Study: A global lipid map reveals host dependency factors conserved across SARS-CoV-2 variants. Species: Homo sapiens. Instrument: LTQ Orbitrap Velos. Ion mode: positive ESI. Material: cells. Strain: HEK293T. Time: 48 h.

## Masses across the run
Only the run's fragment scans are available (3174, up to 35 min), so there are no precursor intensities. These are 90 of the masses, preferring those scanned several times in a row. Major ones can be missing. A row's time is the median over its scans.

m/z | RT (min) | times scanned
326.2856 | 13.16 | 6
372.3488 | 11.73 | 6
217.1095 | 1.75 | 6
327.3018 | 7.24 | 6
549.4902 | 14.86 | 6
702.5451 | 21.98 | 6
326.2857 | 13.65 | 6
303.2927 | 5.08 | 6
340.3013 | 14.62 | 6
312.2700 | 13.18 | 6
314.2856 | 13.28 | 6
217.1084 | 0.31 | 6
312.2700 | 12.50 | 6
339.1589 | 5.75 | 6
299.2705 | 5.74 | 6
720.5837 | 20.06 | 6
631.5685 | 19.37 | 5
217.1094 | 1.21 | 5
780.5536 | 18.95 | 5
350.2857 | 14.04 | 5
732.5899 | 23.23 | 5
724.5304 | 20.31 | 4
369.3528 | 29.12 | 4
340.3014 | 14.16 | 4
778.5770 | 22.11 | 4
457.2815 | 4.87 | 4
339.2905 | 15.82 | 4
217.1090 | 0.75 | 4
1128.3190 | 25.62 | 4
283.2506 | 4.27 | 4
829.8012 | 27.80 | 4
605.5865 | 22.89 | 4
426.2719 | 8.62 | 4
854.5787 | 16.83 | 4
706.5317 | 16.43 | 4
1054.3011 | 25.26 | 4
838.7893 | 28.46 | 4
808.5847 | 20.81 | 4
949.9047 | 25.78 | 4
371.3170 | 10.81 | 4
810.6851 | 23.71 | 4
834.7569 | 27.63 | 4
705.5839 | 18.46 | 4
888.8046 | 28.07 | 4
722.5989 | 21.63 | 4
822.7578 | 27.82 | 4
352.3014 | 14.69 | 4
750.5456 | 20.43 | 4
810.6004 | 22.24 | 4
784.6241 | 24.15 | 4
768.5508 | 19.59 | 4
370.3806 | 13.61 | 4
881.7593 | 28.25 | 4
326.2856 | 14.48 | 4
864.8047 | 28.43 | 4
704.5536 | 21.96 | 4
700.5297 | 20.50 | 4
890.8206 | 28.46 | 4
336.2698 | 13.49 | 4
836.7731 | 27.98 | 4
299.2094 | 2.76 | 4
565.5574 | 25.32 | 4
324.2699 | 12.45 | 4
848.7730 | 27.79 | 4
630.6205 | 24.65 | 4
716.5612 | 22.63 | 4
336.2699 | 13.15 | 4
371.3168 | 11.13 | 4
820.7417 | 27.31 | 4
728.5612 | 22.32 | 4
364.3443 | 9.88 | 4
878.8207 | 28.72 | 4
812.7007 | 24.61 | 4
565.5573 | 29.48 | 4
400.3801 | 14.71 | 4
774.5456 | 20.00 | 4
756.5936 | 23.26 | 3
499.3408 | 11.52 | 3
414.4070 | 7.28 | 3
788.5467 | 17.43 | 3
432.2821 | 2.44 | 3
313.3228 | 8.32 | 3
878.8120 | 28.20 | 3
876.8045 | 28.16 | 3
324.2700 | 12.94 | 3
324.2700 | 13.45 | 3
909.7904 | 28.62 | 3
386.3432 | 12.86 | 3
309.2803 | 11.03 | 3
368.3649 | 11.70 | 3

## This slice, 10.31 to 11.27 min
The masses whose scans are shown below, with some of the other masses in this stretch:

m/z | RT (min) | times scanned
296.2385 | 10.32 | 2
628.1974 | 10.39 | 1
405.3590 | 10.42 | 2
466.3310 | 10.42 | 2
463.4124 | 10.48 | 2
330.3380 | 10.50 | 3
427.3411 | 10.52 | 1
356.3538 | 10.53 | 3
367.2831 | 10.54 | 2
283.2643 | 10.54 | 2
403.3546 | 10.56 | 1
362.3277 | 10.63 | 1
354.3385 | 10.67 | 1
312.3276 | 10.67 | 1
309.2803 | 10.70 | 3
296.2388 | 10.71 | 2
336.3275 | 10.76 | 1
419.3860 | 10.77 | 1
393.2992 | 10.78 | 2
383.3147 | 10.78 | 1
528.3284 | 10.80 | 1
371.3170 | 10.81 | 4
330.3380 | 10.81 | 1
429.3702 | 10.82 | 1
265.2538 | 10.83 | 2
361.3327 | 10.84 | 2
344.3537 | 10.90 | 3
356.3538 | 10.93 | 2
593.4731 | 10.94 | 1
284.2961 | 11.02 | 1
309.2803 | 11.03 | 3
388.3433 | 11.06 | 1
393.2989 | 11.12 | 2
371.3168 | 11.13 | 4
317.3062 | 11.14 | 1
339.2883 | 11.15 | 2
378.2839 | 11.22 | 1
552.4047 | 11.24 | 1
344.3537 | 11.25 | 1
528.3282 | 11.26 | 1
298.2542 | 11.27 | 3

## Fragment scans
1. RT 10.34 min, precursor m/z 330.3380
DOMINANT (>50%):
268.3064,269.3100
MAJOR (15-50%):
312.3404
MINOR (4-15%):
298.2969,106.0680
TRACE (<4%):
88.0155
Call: Composition C20H44NO2+; not identified further. Some main peaks are unassigned, so the spectrum may be mixed.

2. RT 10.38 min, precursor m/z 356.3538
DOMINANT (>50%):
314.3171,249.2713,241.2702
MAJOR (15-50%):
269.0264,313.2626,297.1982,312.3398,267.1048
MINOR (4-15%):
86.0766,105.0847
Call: Ion formula probably C22H46NO2+. Some main peaks are unassigned, so the spectrum may be mixed.

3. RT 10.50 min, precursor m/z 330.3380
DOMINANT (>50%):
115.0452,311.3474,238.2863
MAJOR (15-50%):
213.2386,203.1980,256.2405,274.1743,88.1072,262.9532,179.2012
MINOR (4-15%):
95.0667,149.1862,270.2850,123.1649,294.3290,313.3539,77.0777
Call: Ion formula probably C20H44NO2+. Some main peaks are unassigned, so the spectrum may be mixed.

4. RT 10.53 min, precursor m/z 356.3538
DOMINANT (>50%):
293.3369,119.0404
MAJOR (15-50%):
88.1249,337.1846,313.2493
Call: Composition C22H46NO2+; not identified further. Some main peaks are unassigned, so the spectrum may be mixed.

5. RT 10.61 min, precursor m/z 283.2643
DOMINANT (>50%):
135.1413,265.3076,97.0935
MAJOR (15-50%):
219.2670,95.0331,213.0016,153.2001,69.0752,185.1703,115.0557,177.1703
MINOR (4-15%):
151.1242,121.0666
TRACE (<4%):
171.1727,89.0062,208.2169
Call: Ion formula probably C18H35O2+. This scan alone may not settle the call. Some main peaks are unassigned, so the spectrum may be mixed.

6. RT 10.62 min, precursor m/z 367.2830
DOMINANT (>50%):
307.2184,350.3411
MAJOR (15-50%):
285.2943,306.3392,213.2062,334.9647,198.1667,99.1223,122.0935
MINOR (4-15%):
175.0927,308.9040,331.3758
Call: Ion formula probably C20H40NaO4+. Another ion of the same compound would help confirm this. Some main peaks are unassigned, so the spectrum may be mixed.

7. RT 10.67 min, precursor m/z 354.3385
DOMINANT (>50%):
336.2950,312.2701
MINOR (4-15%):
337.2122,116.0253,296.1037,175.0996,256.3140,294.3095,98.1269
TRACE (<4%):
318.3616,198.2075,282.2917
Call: Ion formula probably C22H44NO2+. This scan alone may not settle the call. Some main peaks are unassigned, so the spectrum may be mixed.

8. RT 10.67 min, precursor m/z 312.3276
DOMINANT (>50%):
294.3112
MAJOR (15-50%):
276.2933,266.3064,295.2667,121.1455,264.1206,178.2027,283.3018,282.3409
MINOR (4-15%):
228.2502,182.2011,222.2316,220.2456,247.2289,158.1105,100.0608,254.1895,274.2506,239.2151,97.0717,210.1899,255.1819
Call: Ion formula probably C20H42NO+. This scan alone may not settle the call. Some main peaks are unassigned, so the spectrum may be mixed.

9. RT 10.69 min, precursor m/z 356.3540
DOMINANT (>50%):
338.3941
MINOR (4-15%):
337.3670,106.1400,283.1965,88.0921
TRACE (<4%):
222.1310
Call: Ion formula probably C22H46NO2+. Some main peaks are unassigned, so the spectrum may be mixed.

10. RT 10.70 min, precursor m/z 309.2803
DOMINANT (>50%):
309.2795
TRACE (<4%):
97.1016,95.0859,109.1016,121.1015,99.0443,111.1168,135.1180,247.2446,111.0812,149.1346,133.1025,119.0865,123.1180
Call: Composition C20H37O2+; not identified further.
Peak assignments: 309.2795 C20H37O2+ (precursor) | 135.1180 C10H15+ | 133.1025 C10H13+ | 123.1180 C9H15+ | 121.1015 C9H13+ | 119.0865 C9H11+ | 111.1168 C8H15+ | 111.0812 C7H11O+ | 109.1016 C8H13+ | 99.0443 C5H7O2+ | 97.1016 C7H13+ | 95.0859 C7H11+

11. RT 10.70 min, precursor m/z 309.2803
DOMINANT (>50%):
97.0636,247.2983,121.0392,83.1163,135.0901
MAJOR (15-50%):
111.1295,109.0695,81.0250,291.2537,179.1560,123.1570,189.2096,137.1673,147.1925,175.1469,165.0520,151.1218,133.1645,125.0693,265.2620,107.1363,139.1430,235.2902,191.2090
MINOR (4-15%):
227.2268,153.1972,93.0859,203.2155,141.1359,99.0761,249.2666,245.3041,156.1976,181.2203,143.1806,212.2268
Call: Composition C20H37O2+; not identified further. This scan alone may not settle the call. Some main peaks are unassigned, so the spectrum may be mixed.

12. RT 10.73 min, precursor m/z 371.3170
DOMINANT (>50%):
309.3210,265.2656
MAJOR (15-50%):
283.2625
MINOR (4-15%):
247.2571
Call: Ion formula probably C22H43O4+. This scan alone may not settle the call. Some main peaks are unassigned, so the spectrum may be mixed.

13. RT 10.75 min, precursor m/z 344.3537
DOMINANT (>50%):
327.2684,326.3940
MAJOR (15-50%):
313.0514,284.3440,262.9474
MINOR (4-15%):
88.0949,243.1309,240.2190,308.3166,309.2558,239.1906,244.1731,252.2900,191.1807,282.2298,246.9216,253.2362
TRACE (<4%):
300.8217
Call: Ion formula probably C21H46NO2+. Some main peaks are unassigned, so the spectrum may be mixed.

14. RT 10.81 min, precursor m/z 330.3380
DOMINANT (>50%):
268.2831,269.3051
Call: Composition C20H44NO2+; not identified further. This scan alone may not settle the call. Some main peaks are unassigned, so the spectrum may be mixed.

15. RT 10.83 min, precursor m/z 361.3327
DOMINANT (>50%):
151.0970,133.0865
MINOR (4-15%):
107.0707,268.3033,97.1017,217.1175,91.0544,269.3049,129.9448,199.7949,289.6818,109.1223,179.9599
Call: Tentatively 2-[2-(2-pentadecoxyethoxy)ethoxy]ethanol, CCCCCCCCCCCCCCCOCCOCCOCCO or a related isomer (C21H44O4, [M+H]+).
Ranked candidates for C21H44O4 [M+H]+: 2-[2-(2-pentadecoxyethoxy)ethoxy]ethanol, CCCCCCCCCCCCCCCOCCOCCOCCO 0.30 | not listed 0.70
Peak assignments: 151.0970 C6H15O4+ | 107.0707 C4H11O3+ | 97.1017 C7H13+ | 91.0544 C7H7+

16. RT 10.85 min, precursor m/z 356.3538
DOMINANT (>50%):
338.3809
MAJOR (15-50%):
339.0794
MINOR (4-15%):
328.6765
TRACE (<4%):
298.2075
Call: Ion formula probably C22H46NO2+. Some main peaks are unassigned, so the spectrum may be mixed.

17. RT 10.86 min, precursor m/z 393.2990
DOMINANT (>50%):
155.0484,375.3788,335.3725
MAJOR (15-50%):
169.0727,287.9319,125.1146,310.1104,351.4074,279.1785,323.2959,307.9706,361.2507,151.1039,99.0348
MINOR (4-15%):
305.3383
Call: Composition C22H42NaO4+; not identified further. Another ion of the same compound would help confirm this.

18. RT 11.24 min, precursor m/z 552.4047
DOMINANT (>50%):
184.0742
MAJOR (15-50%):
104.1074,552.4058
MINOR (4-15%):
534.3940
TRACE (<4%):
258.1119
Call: Fragments are those of a lysophosphatidylcholine. Mass fits LPC 20:0, C28H58NO7P, as [M+H]+. Branching and the place of the chain on the backbone are not determined.
Peak assignments: 552.4058 C28H59NO7P+ (precursor) | 534.3940 C28H57NO6P+ (H2O lost) | 184.0742 C5H15NO4P+ | 104.1074 C5H14NO+

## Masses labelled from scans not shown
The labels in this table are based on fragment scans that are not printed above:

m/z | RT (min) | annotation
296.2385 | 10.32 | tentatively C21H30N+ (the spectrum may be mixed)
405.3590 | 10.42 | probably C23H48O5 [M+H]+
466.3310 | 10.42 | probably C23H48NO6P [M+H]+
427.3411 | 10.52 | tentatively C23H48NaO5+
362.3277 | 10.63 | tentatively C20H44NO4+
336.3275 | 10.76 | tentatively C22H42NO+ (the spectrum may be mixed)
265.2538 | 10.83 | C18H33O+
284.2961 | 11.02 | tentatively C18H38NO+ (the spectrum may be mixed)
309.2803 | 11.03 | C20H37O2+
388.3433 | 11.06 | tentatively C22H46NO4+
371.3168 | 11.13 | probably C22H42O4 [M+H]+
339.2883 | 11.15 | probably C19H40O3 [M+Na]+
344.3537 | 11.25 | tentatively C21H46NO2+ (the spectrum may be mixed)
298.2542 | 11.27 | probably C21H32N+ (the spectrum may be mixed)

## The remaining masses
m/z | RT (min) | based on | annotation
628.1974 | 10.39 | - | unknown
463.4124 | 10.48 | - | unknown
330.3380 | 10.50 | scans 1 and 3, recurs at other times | probably C20H44NO2+ (the spectrum may be mixed) (perhaps background, or a peak's tail)
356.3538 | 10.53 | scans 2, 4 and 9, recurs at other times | tentatively C22H46NO2+ (the spectrum may be mixed) (perhaps background, or a peak's tail)
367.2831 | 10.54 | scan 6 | tentatively C20H40NaO4+ (the spectrum may be mixed)
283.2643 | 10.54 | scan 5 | tentatively C18H35O2+ (the spectrum may be mixed)
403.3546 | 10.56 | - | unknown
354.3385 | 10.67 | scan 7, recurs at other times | tentatively C22H44NO2+ (the spectrum may be mixed) (perhaps background, or a peak's tail)
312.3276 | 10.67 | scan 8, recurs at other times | tentatively C20H42NO+ (the spectrum may be mixed) (perhaps background, or a peak's tail)
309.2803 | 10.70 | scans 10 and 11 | C20H37O2+
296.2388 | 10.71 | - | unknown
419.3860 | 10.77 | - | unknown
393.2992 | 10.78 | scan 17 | probably C22H42NaO4+
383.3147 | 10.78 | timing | probably [M+Na]+ of the molecule that gives 361.3327 (tentatively 2-[2-(2-pentadecoxyethoxy)ethoxy]ethanol or an isomer), usually a lab contaminant
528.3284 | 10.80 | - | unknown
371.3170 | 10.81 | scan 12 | tentatively C22H43O4+ (the spectrum may be mixed)
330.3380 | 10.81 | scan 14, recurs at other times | probably C20H44NO2+ (the spectrum may be mixed) (perhaps background, or a peak's tail)
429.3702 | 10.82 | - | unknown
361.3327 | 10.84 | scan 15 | tentatively 2-[2-(2-pentadecoxyethoxy)ethoxy]ethanol or an isomer, C21H44O4 [M+H]+, usually a lab contaminant
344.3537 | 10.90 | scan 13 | tentatively C21H46NO2+ (the spectrum may be mixed)
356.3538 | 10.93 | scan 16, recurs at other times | tentatively C22H46NO2+ (the spectrum may be mixed) (perhaps background, or a peak's tail)
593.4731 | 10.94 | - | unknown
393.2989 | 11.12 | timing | probably [M+Na]+ of the molecule that gives 371.3168 (C22H42O4)
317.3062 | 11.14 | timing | probably [M+H]+ of the molecule that gives 339.2883 (C19H40O3)
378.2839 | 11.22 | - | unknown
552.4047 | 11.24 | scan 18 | LPC 20:0, C28H58NO7P [M+H]+
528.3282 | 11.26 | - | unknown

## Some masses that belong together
- At 10.84 min, 2 masses probably come from one molecule, tentatively 2-[2-(2-pentadecoxyethoxy)ethoxy]ethanol or an isomer (C21H44O4), usually a lab contaminant: 361.3327 [M+H]+ and 383.3147 [M+Na]+.
- At 11.13 min, 2 masses probably come from one molecule, C22H42O4: 371.3168 [M+H]+ and 393.2989 [M+Na]+.
- At 11.15 min, 2 masses probably come from one molecule, C19H40O3: 339.2883 [M+Na]+ and 317.3062 [M+H]+.